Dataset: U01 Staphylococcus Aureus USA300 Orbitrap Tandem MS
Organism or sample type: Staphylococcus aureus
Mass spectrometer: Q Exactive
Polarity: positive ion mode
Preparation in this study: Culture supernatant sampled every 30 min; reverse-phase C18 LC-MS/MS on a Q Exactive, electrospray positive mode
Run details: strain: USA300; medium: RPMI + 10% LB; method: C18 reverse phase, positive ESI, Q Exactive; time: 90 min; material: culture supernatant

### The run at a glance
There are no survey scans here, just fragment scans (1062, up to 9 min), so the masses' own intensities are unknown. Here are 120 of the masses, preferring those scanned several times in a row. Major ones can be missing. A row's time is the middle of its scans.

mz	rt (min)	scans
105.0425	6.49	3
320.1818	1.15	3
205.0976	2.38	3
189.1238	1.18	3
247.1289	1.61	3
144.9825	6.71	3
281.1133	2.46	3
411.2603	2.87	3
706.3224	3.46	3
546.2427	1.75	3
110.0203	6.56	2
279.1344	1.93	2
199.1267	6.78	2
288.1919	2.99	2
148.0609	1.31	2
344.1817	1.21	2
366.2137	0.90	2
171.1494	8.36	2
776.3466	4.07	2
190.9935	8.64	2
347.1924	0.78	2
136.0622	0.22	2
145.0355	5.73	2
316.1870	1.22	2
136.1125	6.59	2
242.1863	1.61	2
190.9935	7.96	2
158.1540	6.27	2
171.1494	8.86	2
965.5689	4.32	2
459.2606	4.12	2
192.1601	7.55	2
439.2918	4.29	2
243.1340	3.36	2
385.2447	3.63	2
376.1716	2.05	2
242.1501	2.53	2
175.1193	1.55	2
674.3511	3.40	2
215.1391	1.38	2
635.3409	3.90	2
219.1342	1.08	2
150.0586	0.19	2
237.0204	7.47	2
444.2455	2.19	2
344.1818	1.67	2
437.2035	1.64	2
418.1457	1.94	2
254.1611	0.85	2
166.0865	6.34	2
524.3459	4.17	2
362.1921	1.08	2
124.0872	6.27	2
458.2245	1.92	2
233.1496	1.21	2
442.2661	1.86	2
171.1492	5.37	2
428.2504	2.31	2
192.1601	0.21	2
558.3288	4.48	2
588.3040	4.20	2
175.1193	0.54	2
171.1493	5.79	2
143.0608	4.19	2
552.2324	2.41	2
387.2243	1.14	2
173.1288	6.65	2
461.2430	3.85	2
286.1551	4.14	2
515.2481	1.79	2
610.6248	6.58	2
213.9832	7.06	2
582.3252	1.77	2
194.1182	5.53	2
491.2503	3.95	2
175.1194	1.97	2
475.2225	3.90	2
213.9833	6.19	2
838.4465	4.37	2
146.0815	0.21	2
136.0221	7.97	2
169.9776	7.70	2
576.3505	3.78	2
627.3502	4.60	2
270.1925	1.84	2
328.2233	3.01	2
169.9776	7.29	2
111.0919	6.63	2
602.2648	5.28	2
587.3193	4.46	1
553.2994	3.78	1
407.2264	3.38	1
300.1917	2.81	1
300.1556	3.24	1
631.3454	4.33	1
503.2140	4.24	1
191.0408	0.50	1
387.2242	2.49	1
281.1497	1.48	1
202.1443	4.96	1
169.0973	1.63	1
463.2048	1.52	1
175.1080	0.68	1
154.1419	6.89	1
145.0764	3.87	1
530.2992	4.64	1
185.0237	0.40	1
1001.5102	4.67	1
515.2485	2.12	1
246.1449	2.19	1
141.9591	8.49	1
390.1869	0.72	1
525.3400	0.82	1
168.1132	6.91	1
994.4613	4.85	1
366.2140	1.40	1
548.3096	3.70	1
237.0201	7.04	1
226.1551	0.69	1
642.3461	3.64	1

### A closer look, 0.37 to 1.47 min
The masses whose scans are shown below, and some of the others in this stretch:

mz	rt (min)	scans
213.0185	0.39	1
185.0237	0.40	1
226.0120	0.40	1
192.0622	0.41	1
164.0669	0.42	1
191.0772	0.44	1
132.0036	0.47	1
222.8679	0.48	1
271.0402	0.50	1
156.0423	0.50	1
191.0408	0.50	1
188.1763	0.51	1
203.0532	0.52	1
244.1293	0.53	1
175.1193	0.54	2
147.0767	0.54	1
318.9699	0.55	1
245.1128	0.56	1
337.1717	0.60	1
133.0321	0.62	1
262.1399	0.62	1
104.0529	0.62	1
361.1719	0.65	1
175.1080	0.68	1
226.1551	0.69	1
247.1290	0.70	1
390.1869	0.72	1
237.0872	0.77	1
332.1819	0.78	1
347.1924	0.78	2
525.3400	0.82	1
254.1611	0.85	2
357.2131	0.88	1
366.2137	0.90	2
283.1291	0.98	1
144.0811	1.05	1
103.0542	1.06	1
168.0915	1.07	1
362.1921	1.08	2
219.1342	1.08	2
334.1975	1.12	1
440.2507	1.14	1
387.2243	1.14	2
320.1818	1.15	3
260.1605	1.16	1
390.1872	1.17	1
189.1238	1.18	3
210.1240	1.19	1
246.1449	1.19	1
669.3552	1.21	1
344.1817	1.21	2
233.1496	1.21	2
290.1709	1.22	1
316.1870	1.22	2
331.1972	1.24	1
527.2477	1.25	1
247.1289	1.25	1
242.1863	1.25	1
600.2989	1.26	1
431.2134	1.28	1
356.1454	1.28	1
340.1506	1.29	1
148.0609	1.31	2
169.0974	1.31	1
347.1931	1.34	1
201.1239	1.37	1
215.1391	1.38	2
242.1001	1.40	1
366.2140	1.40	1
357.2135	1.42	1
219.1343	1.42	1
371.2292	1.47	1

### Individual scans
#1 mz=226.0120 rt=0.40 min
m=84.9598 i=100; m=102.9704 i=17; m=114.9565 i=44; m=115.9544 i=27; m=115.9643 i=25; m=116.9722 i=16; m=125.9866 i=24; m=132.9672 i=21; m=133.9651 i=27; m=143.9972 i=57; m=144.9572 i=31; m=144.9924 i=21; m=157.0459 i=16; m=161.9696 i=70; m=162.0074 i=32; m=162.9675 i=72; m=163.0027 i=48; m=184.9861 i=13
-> Reads as inorganic or metal-containing ion. Confidence 0.80.

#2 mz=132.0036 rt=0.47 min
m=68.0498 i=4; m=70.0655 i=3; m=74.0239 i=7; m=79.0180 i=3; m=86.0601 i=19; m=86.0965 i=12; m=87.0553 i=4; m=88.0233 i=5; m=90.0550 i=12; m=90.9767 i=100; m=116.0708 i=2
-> Reads as salt cluster ion (C3H4NO2Na2+). Confidence 0.97.

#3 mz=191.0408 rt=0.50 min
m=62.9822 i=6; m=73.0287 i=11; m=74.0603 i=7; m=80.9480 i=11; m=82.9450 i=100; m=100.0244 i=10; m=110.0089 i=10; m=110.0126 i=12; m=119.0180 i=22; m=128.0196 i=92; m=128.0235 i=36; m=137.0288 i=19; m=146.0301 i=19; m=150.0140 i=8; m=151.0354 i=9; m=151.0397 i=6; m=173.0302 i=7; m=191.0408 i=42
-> Unknown.

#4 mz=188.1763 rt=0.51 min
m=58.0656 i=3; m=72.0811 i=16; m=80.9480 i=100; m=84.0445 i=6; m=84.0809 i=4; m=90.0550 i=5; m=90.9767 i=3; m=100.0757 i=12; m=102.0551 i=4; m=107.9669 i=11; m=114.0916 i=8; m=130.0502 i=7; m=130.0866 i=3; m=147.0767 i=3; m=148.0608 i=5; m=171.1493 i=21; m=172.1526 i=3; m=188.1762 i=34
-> Likely formula C9H21N3O ([M+H]+, ion C9H22N3O+). Much of the strong signal is not assigned to this ion.

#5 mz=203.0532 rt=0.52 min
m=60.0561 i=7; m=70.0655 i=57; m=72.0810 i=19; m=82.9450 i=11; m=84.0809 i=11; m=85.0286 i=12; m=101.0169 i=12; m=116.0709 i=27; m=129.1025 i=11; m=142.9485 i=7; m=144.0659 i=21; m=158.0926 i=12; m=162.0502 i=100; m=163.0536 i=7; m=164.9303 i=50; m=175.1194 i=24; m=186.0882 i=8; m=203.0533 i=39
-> Fragments with one fitting formula: 85.0286 C4H5O2+.

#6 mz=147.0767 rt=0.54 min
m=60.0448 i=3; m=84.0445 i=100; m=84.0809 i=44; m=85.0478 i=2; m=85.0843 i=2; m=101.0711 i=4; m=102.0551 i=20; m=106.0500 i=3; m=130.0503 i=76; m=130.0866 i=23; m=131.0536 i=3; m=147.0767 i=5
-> Level 2: Glutamine | C5H10N2O3 | [M+H]+ | C(=O)(O)C(N)CCC(=N)O.
Peak assignments:
- m/z 84.0445 C4H6NO+ loss of CH5NO2
- m/z 101.0711 C4H9N2O+ loss of CH2O2
- m/z 102.0551 C4H8NO2+ loss of CH3NO
- m/z 130.0503 C5H8NO3+ loss of NH3
- m/z 147.0767 C5H11N2O3+ (precursor)

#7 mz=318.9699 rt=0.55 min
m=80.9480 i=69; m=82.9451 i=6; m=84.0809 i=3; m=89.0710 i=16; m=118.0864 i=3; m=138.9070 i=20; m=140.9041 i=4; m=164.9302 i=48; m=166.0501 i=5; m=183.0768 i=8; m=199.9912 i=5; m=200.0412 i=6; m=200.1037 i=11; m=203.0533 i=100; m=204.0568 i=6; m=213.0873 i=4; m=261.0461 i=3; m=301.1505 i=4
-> Mass differences fit C6H12O6 to 138.9070. Fragments with one fitting formula: 89.0710 C3H9N2O+.

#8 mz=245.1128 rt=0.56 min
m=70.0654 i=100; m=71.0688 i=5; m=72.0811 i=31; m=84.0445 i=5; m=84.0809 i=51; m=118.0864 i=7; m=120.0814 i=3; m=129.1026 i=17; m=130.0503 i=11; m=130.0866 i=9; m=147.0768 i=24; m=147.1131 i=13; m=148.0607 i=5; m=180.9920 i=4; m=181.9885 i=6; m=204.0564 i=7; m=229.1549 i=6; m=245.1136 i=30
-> Tentatively Prolylglutamic acid, O=C(O)CCC(NC(=O)C1CCCN1)C(=O)O or a related isomer (C10H16N2O5, [M+H]+). Confidence 0.60. Class: Carboxylic acids and derivatives.
Peak assignments:
- m/z 70.0654 C4H8N+
- m/z 72.0811 C4H10N+
- m/z 84.0445 C4H6NO+
- m/z 84.0809 C5H10N+
- m/z 118.0864 C5H12NO2+
- m/z 129.1026 C6H13N2O+
- m/z 130.0503 C5H8NO3+
- m/z 130.0866 C6H12NO2+
- m/z 147.0768 C5H11N2O3+ loss of C5H6O2
- m/z 147.1131 C6H15N2O2+ loss of C4H2O3
- m/z 148.0607 C5H10NO4+ loss of C5H7NO
- m/z 245.1136 C10H17N2O5+ (precursor)

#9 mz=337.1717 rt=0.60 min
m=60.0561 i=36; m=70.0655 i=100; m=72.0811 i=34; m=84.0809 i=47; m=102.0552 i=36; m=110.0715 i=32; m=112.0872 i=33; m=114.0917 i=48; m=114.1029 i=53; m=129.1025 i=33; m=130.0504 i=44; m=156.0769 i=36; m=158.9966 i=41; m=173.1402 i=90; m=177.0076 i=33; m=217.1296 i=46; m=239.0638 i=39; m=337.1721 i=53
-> Fragments with one fitting formula: 173.1402 C7H17N4O+, 156.0769 C6H10N3O2+, 130.0504 C5H8NO3+, 129.1025 C6H13N2O+, 114.1029 C5H12N3+, 114.0917 C6H12NO+, 112.0872 C5H10N3+, 110.0715 C5H8N3+, 102.0552 C4H8NO2+, 84.0809 C5H10N+, 72.0811 C4H10N+, 70.0655 C4H8N+. Often a marker: 110.0715 (histidine immonium), 84.0809 (lysine or pipecolate immonium), 70.0655 (proline immonium); isomers are possible. Tentative formulas, best first: C12H25N4O7+, score 0.39.

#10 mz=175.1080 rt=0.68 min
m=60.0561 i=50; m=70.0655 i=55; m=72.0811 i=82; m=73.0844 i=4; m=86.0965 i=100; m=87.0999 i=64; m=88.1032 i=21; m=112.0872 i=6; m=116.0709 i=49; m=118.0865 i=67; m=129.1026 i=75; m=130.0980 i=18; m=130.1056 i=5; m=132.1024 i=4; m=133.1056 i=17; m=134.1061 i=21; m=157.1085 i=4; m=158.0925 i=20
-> Tentative composition C7H15N2O3+. This spectrum alone may not be enough to confirm it. Confidence 0.84.
Peak assignments:
- m/z 70.0655 C4H8N+
- m/z 72.0811 C4H10N+
- m/z 86.0965 C5H12N+ loss of C2H3NO3
- m/z 116.0709 C5H10NO2+ loss of C2H5NO
- m/z 118.0865 C5H12NO2+ loss of C2H3NO
- m/z 129.1026 C6H13N2O+ loss of CH2O2
Chance of each structure for C7H14N2O3 [M+H]+:
- 0.36 Gly-Val, CC(C)C(NC(=O)CN)C(=O)O
- 0.64 other

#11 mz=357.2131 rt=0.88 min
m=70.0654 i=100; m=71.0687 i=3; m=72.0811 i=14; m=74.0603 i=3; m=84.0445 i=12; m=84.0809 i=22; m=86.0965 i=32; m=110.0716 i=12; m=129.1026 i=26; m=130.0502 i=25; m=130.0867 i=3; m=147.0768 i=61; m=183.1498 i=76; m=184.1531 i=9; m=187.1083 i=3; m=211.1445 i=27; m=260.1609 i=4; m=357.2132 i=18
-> Likely formula C16H28N4O5 ([M+H]+, ion C16H29N4O5+). Confidence 0.94.
Peak assignments:
- m/z 70.0654 C4H8N+
- m/z 72.0811 C4H10N+
- m/z 84.0445 C4H6NO+
- m/z 84.0809 C5H10N+
- m/z 86.0965 C5H12N+
- m/z 110.0716 C5H8N3+
- m/z 129.1026 C6H13N2O+
- m/z 130.0502 C5H8NO3+
- m/z 147.0768 C5H11N2O3+
- m/z 183.1498 C10H19N2O+
- m/z 211.1445 C11H19N2O2+
- m/z 357.2132 C16H29N4O5+ (precursor)
Chance of each structure for C16H28N4O5 [M+H]+:
- 0.24 Leu-Pro-Gln, CC(C)CC(N)C(=O)N1CCCC1C(=O)NC(CCC(N)=O)C(=O)O
- 0.15 Ile-Pro-Gln, CCC(C)C(N)C(=O)N1CCCC1C(=O)NC(CCC(N)=O)C(=O)O
- 0.61 other

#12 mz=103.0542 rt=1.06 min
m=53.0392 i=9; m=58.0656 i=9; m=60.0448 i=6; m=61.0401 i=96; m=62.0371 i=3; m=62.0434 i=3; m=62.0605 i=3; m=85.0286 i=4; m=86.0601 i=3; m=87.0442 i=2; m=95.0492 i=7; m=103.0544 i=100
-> Composition C8H7+; not identified further. Another ion of the same compound would help confirm this.

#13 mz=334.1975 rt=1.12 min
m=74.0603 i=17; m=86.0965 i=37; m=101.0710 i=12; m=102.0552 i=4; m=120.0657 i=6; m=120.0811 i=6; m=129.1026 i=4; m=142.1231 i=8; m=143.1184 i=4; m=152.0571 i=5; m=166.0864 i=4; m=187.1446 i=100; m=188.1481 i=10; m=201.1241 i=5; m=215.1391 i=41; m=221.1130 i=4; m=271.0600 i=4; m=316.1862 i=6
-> Likely formula C14H27N3O6 ([M+H]+, ion C14H28N3O6+). Confidence 0.98. Class: Polypeptides.
Peak assignments:
- m/z 74.0603 C3H8NO+
- m/z 86.0965 C5H12N+
- m/z 101.0710 C4H9N2O+
- m/z 120.0657 C4H10NO3+
- m/z 120.0811 C8H10N+
- m/z 142.1231 C8H16NO+
- m/z 143.1184 C7H15N2O+
- m/z 187.1446 C9H19N2O2+
- m/z 201.1241 C9H17N2O3+
- m/z 215.1391 C10H19N2O3+
- m/z 221.1130 C8H17N2O5+
- m/z 316.1862 C14H26N3O5+ loss of H2O
Chance of each structure for C14H27N3O6 [M+H]+:
- 0.12 Thr-Leu-Thr, CC(C)CC(NC(=O)C(N)C(C)O)C(=O)NC(C(=O)O)C(C)O
- 0.11 Thr-Ile-Thr, CCC(C)C(NC(=O)C(N)C(C)O)C(=O)NC(C(=O)O)C(C)O
- 0.77 other

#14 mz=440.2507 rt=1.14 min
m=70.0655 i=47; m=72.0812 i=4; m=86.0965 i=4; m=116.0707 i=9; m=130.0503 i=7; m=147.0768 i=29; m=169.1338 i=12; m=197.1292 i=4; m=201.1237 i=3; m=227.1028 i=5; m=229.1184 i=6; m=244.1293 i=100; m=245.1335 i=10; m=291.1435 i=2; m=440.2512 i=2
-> Likely formula C20H33N5O6 ([M+H]+, ion C20H34N5O6+). Confidence 0.99. Class: Polypeptides.
Peak assignments:
- m/z 70.0655 C4H8N+
- m/z 86.0965 C5H12N+
- m/z 116.0707 C5H10NO2+
- m/z 130.0503 C5H8NO3+
- m/z 147.0768 C5H11N2O3+
- m/z 169.1338 C9H17N2O+
- m/z 197.1292 C10H17N2O2+
- m/z 227.1028 C10H15N2O4+
- m/z 229.1184 C10H17N2O4+
- m/z 244.1293 C10H18N3O4+
- m/z 440.2512 C20H34N5O6+ (precursor)
Chance of each structure for C20H33N5O6 [M+H]+:
- 0.22 CC(C)C(NC(=O)C1CCCN1)C(=O)N1CCCC1C(=O)NC(CCC(N)=O)C(=O)O (in silico)
- 0.78 other

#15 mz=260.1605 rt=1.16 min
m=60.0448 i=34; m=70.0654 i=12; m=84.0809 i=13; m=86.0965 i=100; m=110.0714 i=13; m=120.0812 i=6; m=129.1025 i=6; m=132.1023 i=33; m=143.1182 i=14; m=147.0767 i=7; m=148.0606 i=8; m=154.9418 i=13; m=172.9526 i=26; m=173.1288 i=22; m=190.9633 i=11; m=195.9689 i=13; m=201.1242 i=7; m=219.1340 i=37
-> Tentative composition C11H22N3O4+. Confidence 0.61.
Peak assignments:
- m/z 60.0448 C2H6NO+
- m/z 70.0654 C4H8N+
- m/z 84.0809 C5H10N+
- m/z 86.0965 C5H12N+
- m/z 110.0714 C5H8N3+
- m/z 120.0812 C8H10N+
- m/z 129.1025 C6H13N2O+
- m/z 132.1023 C6H14NO2+
- m/z 143.1182 C7H15N2O+
- m/z 147.0767 C5H11N2O3+
- m/z 148.0606 C5H10NO4+
- m/z 173.1288 C8H17N2O2+ loss of C3H5NO2
- m/z 201.1242 C9H17N2O3+ loss of C2H5NO
- m/z 219.1340 C9H19N2O4+ loss of C2H3N

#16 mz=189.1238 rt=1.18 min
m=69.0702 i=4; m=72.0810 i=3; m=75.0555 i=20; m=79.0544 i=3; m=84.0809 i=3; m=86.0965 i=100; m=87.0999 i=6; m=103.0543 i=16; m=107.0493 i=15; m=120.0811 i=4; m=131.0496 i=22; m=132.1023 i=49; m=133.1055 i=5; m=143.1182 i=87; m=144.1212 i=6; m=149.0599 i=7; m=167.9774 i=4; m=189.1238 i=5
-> Likely formula C8H16N2O3 ([M+H]+, ion C8H17N2O3+). Confidence 0.99.
Peak assignments:
- m/z 75.0555 C2H7N2O+
- m/z 86.0965 C5H12N+
- m/z 107.0493 C7H7O+
- m/z 132.1023 C6H14NO2+ loss of C2H3NO
- m/z 143.1182 C7H15N2O+ loss of CH2O2
- m/z 189.1238 C8H17N2O3+ (precursor)

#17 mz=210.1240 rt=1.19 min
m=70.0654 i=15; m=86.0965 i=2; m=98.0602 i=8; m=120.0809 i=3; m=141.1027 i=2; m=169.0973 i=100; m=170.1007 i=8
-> Tentative composition C10H16N3O2+. Another ion of the same compound would help confirm this. Confidence 0.88.
Peak assignments:
- m/z 70.0654 C4H8N+
- m/z 98.0602 C5H8NO+
- m/z 169.0973 C8H13N2O2+ loss of C2H3N

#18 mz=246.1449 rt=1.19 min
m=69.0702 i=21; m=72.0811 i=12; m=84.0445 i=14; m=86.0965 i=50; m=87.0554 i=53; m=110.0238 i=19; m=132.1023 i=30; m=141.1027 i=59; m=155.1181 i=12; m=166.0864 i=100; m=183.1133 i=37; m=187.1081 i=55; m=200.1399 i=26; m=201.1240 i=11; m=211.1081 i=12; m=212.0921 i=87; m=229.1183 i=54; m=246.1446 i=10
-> Tentatively Asn-Leu, CC(C)CC(NC(=O)C(N)CC(N)=O)C(=O)O or a related isomer (C10H19N3O4, [M+H]+). Confidence 0.52. Class: Carboxylic acids and derivatives.
Peak assignments:
- m/z 69.0702 C5H9+
- m/z 72.0811 C4H10N+
- m/z 84.0445 C4H6NO+
- m/z 86.0965 C5H12N+
- m/z 87.0554 C3H7N2O+
- m/z 110.0238 C5H4NO2+
- m/z 132.1023 C6H14NO2+
- m/z 141.1027 C7H13N2O+
- m/z 155.1181 C8H15N2O+ loss of C2H5NO3
- m/z 166.0864 C9H12NO2+
- m/z 183.1133 C9H15N2O2+ loss of CH5NO2
- m/z 187.1081 C8H15N2O3+ loss of C2H5NO
- m/z 200.1399 C9H18N3O2+ loss of CH2O2
- m/z 201.1240 C9H17N2O3+ loss of CH3NO
- m/z 211.1081 C10H15N2O3+ loss of H2O + NH3
- m/z 229.1183 C10H17N2O4+ loss of NH3
- m/z 246.1446 C10H20N3O4+ (precursor)
Chance of each structure for C10H19N3O4 [M+H]+:
- 0.40 Asn-Leu, CC(C)CC(NC(=O)C(N)CC(N)=O)C(=O)O
- 0.05 Asparaginyl-Isoleucine, CCC(C)C(NC(=O)C(N)CC(N)=O)C(=O)O
- 0.55 other

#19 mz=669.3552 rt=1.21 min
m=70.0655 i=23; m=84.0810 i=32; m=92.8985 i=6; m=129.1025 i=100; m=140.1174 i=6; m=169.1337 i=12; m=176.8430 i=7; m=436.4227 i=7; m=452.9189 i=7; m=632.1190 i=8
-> Fragments with one fitting formula: 169.1337 C9H17N2O+, 129.1025 C6H13N2O+, 84.0810 C5H10N+, 70.0655 C4H8N+. Often a marker: 84.0810 (lysine or pipecolate immonium), 70.0655 (proline immonium); isomers are possible.

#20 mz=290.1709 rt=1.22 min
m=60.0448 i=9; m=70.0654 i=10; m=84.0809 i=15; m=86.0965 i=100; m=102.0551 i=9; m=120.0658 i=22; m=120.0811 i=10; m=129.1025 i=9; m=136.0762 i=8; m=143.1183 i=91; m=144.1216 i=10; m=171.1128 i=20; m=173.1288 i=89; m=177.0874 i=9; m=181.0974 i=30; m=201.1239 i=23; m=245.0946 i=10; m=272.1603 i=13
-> Likely formula C12H23N3O5 ([M+H]+, ion C12H24N3O5+). Confidence 0.93.
Peak assignments:
- m/z 60.0448 C2H6NO+
- m/z 70.0654 C4H8N+
- m/z 84.0809 C5H10N+
- m/z 86.0965 C5H12N+
- m/z 102.0551 C4H8NO2+
- m/z 120.0658 C4H10NO3+
- m/z 120.0811 C8H10N+
- m/z 129.1025 C6H13N2O+
- m/z 136.0762 C8H10NO+
- m/z 143.1183 C7H15N2O+
- m/z 171.1128 C8H15N2O2+
- m/z 173.1288 C8H17N2O2+
- m/z 177.0874 C6H13N2O4+
- m/z 181.0974 C9H13N2O2+
- m/z 201.1239 C9H17N2O3+ loss of C3H7NO2
- m/z 272.1603 C12H22N3O4+ loss of H2O
Chance of each structure for C12H23N3O5 [M+H]+:
- 0.08 Gly-Thr-Ile, CCC(C)C(NC(=O)C(NC(=O)CN)C(C)O)C(=O)O
- 0.04 Ser-Ala-Ile, CCC(C)C(NC(=O)C(C)NC(=O)C(N)CO)C(=O)O
- 0.04 Gly-Ile-Thr, CCC(C)C(NC(=O)CN)C(=O)NC(C(=O)O)C(C)O
- 0.84 other

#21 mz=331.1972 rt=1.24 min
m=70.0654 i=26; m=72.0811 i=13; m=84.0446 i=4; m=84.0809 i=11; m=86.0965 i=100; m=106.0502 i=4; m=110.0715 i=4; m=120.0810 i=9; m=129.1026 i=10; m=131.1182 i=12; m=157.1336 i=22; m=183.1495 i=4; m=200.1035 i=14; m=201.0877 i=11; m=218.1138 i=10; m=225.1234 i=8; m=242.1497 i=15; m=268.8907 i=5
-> Likely formula C14H26N4O5 ([M+H]+, ion C14H27N4O5+). Confidence 0.96.
Peak assignments:
- m/z 70.0654 C4H8N+
- m/z 72.0811 C4H10N+
- m/z 84.0446 C4H6NO+
- m/z 84.0809 C5H10N+
- m/z 86.0965 C5H12N+
- m/z 110.0715 C5H8N3+
- m/z 120.0810 C8H10N+
- m/z 129.1026 C6H13N2O+
- m/z 131.1182 C6H15N2O+
- m/z 157.1336 C8H17N2O+
- m/z 183.1495 C10H19N2O+
- m/z 200.1035 C8H14N3O3+
- m/z 201.0877 C8H13N2O4+
- m/z 218.1138 C8H16N3O4+
- m/z 225.1234 C11H17N2O3+
- m/z 242.1497 C11H20N3O3+ loss of C3H7NO2

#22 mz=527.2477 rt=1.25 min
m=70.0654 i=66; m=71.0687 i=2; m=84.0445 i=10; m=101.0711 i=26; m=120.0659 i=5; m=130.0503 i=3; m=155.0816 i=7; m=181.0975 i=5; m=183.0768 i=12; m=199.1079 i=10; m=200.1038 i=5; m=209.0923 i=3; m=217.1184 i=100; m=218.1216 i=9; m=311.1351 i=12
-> Likely formula C22H34N6O9 ([M+H]+, ion C22H35N6O9+). Confidence 0.97. Class: Polypeptides.
Peak assignments:
- m/z 70.0654 C4H8N+
- m/z 84.0445 C4H6NO+
- m/z 101.0711 C4H9N2O+
- m/z 120.0659 C4H10NO3+
- m/z 155.0816 C7H11N2O2+
- m/z 181.0975 C9H13N2O2+
- m/z 183.0768 C8H11N2O3+
- m/z 199.1079 C9H15N2O3+
- m/z 200.1038 C8H14N3O3+
- m/z 217.1184 C9H17N2O4+
Chance of each structure for C22H34N6O9 [M+H]+:
- 0.15 CC(NC(=O)C1CCC(=O)N1)C(=O)NC(CCC(N)=O)C(=O)N1CCCC1C(=O)NC(C(=O)O)C(C)O (in silico)
- 0.85 other

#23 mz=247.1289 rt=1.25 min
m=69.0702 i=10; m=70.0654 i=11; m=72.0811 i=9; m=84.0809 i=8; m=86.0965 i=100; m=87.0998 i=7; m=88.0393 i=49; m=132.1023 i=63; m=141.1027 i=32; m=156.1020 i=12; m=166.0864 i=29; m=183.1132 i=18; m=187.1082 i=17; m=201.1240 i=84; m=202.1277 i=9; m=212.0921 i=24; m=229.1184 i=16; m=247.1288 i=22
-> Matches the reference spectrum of aspartylleucine. Formula C10H18N2O5, ion [M+H]+, structure CC(C)CC(NC(=O)C(N)CC(=O)O)C(=O)O. No standard was run, so an isomer is possible. Class: Organic acids and derivatives > Carboxylic acids and derivatives.
Peak assignments:
- m/z 69.0702 C5H9+
- m/z 70.0654 C4H8N+
- m/z 72.0811 C4H10N+
- m/z 84.0809 C5H10N+
- m/z 86.0965 C5H12N+
- m/z 88.0393 C3H6NO2+
- m/z 132.1023 C6H14NO2+
- m/z 141.1027 C7H13N2O+
- m/z 156.1020 C8H14NO2+ loss of C2H5NO3
- m/z 166.0864 C9H12NO2+
- m/z 183.1132 C9H15N2O2+ loss of CH2O2 + H2O
- m/z 187.1082 C8H15N2O3+ loss of C2H4O2
- m/z 201.1240 C9H17N2O3+ loss of CH2O2
- m/z 212.0921 C10H14NO4+ loss of H2O + NH3
- m/z 229.1184 C10H17N2O4+ loss of H2O
- m/z 247.1288 C10H19N2O5+ (precursor)

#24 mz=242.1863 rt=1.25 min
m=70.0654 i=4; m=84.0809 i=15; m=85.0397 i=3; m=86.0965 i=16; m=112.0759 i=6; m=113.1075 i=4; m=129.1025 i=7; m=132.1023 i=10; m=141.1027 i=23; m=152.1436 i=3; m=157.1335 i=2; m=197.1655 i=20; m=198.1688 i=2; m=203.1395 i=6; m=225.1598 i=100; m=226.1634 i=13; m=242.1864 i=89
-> Likely formula C12H23N3O2 ([M+H]+, ion C12H24N3O2+). Confidence 0.74.
Peak assignments:
- m/z 84.0809 C5H10N+
- m/z 86.0965 C5H12N+
- m/z 112.0759 C6H10NO+
- m/z 113.1075 C6H13N2+
- m/z 129.1025 C6H13N2O+
- m/z 132.1023 C6H14NO2+
- m/z 141.1027 C7H13N2O+
- m/z 197.1655 C11H21N2O+ loss of CH3NO
- m/z 225.1598 C12H21N2O2+ loss of NH3
- m/z 242.1864 C12H24N3O2+ (precursor)
Chance of each structure for C12H23N3O2 [M+H]+:
- 0.40 3-(4-aminobutyl)-6-(2-methylpropyl)piperazine-2,5-dione, CC(C)CC1NC(=O)C(CCCCN)NC1=O
- 0.10 3-(4-aminobutyl)-6-[(2S)-butan-2-yl]piperazine-2,5-dione, CCC(C)C1NC(=O)C(CCCCN)NC1=O (in silico)
- 0.50 other

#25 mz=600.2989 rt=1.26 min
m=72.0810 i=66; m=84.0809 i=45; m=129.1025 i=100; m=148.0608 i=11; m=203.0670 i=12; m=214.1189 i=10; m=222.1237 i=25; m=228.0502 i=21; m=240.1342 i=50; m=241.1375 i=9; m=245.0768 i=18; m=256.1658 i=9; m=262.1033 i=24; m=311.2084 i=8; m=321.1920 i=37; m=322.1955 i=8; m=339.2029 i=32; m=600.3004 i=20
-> Likely formula C25H41N7O10 ([M+H]+, ion C25H42N7O10+). Confidence 0.93. Class: Peptidomimetics.
Peak assignments:
- m/z 72.0810 C4H10N+
- m/z 84.0809 C5H10N+
- m/z 129.1025 C6H13N2O+
- m/z 148.0608 C5H10NO4+
- m/z 214.1189 C9H16N3O3+
- m/z 222.1237 C11H16N3O2+
- m/z 228.0502 C9H10NO6+
- m/z 240.1342 C11H18N3O3+
- m/z 245.0768 C9H13N2O6+
- m/z 256.1658 C12H22N3O3+
- m/z 262.1033 C9H16N3O6+
- m/z 311.2084 C15H27N4O3+
- m/z 600.3004 C25H42N7O10+ (precursor)
Chance of each structure for C25H41N7O10 [M+H]+:
- 0.18 CC(C)C(NC(=O)C(CCCCN)NC(=O)C1CCC(=O)N1)C(=O)NC(CC(N)=O)C(=O)NC(CCC(=O)O)C(=O)O (in silico)
- 0.82 other

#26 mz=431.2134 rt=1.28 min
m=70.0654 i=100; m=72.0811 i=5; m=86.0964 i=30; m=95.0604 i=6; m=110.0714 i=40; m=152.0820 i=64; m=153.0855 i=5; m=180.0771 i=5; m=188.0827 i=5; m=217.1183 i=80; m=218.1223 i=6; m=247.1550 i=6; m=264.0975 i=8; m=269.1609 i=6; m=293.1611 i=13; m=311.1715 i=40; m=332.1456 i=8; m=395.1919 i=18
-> Tentative composition C18H31N4O8+. Confidence 0.69.
Peak assignments:
- m/z 70.0654 C4H8N+
- m/z 72.0811 C4H10N+
- m/z 86.0964 C5H12N+
- m/z 95.0604 C5H7N2+
- m/z 110.0714 C5H8N3+
- m/z 152.0820 C7H10N3O+
- m/z 180.0771 C8H10N3O2+
- m/z 188.0827 C10H10N3O+
- m/z 217.1183 C9H17N2O4+
- m/z 269.1609 C12H21N4O3+
- m/z 332.1456 C13H22N3O7+ loss of C5H9NO
- m/z 395.1919 C18H27N4O6+ loss of 2 H2O

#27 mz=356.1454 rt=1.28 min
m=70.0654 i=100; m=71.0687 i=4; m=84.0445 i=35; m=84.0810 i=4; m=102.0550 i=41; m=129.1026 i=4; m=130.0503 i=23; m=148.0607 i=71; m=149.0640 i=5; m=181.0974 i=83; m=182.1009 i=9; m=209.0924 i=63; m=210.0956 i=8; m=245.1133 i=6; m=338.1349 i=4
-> Likely formula C15H21N3O7 ([M+H]+, ion C15H22N3O7+). Confidence 0.93.
Peak assignments:
- m/z 70.0654 C4H8N+
- m/z 84.0445 C4H6NO+
- m/z 84.0810 C5H10N+
- m/z 102.0550 C4H8NO2+
- m/z 129.1026 C6H13N2O+
- m/z 130.0503 C5H8NO3+
- m/z 148.0607 C5H10NO4+
- m/z 181.0974 C9H13N2O2+
- m/z 209.0924 C10H13N2O3+
- m/z 245.1133 C10H17N2O5+
- m/z 338.1349 C15H20N3O6+ loss of H2O
Chance of each structure:
- 0.18 O=C(O)CCC(NC(=O)C1CCCN1C(=O)C1CCC(=O)N1)C(=O)O as [M+H]+ (in silico)
- 0.04 Glu-Pro-Glu, NC(CCC(=O)O)C(=O)N1CCCC1C(=O)NC(CCC(=O)O)C(=O)O as [M+H-H2O]+
- 0.78 other

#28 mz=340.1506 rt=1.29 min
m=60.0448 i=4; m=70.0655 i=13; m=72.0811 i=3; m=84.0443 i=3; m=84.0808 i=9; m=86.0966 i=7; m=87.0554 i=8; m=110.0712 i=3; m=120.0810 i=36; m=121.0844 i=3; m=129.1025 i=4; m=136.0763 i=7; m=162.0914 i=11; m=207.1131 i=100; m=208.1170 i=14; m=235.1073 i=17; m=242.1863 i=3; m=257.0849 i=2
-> Tentatively Ser-Phe-Ser, NC(CO)C(=O)NC(Cc1ccccc1)C(=O)NC(CO)C(=O)O or a related isomer (C15H21N3O6, [M+H]+). Confidence 0.62. Class: Polypeptides.
Peak assignments:
- m/z 70.0655 C4H8N+
- m/z 84.0808 C5H10N+
- m/z 86.0966 C5H12N+
- m/z 87.0554 C3H7N2O+
- m/z 120.0810 C8H10N+
- m/z 136.0763 C8H10NO+
- m/z 162.0914 C10H12NO+
- m/z 207.1131 C11H15N2O2+
- m/z 235.1073 C12H15N2O3+

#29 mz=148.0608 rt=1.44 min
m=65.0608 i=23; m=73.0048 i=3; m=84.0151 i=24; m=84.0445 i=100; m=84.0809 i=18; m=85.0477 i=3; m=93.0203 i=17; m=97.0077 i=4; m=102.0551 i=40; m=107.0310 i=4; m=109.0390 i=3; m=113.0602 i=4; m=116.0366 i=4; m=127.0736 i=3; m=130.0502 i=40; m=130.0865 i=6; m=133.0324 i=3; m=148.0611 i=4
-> Composition C5H10NO4+; not identified further. Confidence 1.00. Class: Carboxylic acids and derivatives. Possibly formed in the source.
Peak assignments:
- m/z 84.0445 C4H6NO+ loss of CH2O2 + H2O
- m/z 93.0203 C5H3NO+•
- m/z 102.0551 C4H8NO2+ loss of CH2O2
- m/z 130.0502 C5H8NO3+ loss of H2O
- m/z 148.0611 C5H10NO4+ (precursor)

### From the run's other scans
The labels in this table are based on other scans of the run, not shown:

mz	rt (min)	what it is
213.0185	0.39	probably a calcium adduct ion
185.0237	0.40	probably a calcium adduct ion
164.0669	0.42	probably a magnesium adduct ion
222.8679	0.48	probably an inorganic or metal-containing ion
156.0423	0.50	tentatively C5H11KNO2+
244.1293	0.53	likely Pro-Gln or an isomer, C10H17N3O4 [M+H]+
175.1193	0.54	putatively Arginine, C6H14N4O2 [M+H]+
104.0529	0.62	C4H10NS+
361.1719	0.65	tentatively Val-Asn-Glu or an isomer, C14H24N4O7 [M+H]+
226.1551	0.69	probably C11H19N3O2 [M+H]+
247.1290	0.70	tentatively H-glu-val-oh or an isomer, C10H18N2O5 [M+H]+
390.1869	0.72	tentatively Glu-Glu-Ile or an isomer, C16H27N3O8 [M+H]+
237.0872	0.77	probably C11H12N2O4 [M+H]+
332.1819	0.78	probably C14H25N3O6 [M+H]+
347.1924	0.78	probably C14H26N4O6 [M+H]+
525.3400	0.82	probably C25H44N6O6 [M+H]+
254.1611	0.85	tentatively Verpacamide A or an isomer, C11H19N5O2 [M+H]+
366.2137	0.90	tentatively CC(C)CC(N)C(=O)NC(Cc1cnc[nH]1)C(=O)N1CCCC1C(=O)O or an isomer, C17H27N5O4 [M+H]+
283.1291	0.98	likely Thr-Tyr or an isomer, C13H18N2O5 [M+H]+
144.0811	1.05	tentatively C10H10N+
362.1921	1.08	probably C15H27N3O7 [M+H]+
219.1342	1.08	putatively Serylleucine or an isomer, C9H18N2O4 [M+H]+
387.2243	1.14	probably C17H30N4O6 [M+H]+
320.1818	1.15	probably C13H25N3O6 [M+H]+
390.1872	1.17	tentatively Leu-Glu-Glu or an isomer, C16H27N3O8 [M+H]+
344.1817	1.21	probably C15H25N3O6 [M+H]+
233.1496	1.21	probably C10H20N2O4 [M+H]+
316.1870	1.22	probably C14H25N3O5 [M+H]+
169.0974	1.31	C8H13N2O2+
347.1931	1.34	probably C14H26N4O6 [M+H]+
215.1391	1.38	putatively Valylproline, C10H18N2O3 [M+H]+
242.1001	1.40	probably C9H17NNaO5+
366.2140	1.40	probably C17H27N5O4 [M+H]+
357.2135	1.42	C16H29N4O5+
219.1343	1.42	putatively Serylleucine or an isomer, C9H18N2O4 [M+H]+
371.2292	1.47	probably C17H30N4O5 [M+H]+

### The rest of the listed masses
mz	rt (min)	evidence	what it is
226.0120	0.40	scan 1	probably an inorganic or metal-containing ion
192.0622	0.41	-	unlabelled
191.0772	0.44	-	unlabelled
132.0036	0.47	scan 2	probably a salt cluster ion
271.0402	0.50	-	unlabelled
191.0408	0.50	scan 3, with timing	probably [M+2Na-H]+ of the molecule that gives 147.0767 (putatively Glutamine)
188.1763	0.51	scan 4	probably C9H21N3O [M+H]+ (the spectrum may be mixed)
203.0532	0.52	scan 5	unlabelled
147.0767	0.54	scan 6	putatively Glutamine, C5H10N2O3 [M+H]+
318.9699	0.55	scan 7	unlabelled
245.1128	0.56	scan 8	tentatively Prolylglutamic acid or an isomer, C10H16N2O5 [M+H]+
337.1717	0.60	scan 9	unlabelled
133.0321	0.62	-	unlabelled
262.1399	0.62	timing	probably [M+NH4]+ of the molecule that gives 245.1128 (tentatively Prolylglutamic acid or an isomer)
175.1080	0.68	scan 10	tentatively C7H15N2O3+
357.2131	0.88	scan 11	probably C16H28N4O5 [M+H]+
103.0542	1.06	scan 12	probably C8H7+
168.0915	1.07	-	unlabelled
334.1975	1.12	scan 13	probably C14H27N3O6 [M+H]+
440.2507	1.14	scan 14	probably C20H33N5O6 [M+H]+
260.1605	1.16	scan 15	tentatively C11H22N3O4+
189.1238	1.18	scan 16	probably C8H16N2O3 [M+H]+
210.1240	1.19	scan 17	tentatively C10H16N3O2+
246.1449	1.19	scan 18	tentatively Asn-Leu or an isomer, C10H19N3O4 [M+H]+
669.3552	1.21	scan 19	unlabelled
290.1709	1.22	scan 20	probably C12H23N3O5 [M+H]+
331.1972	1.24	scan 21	probably C14H26N4O5 [M+H]+
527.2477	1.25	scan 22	probably C22H34N6O9 [M+H]+
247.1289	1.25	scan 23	putatively aspartylleucine or an isomer, C10H18N2O5 [M+H]+
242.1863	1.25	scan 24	probably C12H23N3O2 [M+H]+
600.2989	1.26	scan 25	probably C25H41N7O10 [M+H]+
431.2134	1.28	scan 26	tentatively C18H31N4O8+
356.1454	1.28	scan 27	probably C15H21N3O7 [M+H]+
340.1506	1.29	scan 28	tentatively Ser-Phe-Ser or an isomer, C15H21N3O6 [M+H]+
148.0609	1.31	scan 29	C5H10NO4+
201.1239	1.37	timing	probably [M+H-H2O]+ of the molecule that gives 219.1343 (putatively Serylleucine or an isomer)

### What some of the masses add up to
- At 0.54 min, 2 masses probably come from one molecule, putatively Glutamine (C5H10N2O3): 147.0767 [M+H]+ and 191.0408 [M+2Na-H]+.
- At 0.56 min, 2 masses probably come from one molecule, tentatively Prolylglutamic acid or an isomer (C10H16N2O5): 245.1128 [M+H]+ and 262.1399 [M+NH4]+.
- At 1.42 min, 2 masses probably come from one molecule, putatively Serylleucine or an isomer (C9H18N2O4): 219.1343 [M+H]+ and 201.1239 [M+H-H2O]+.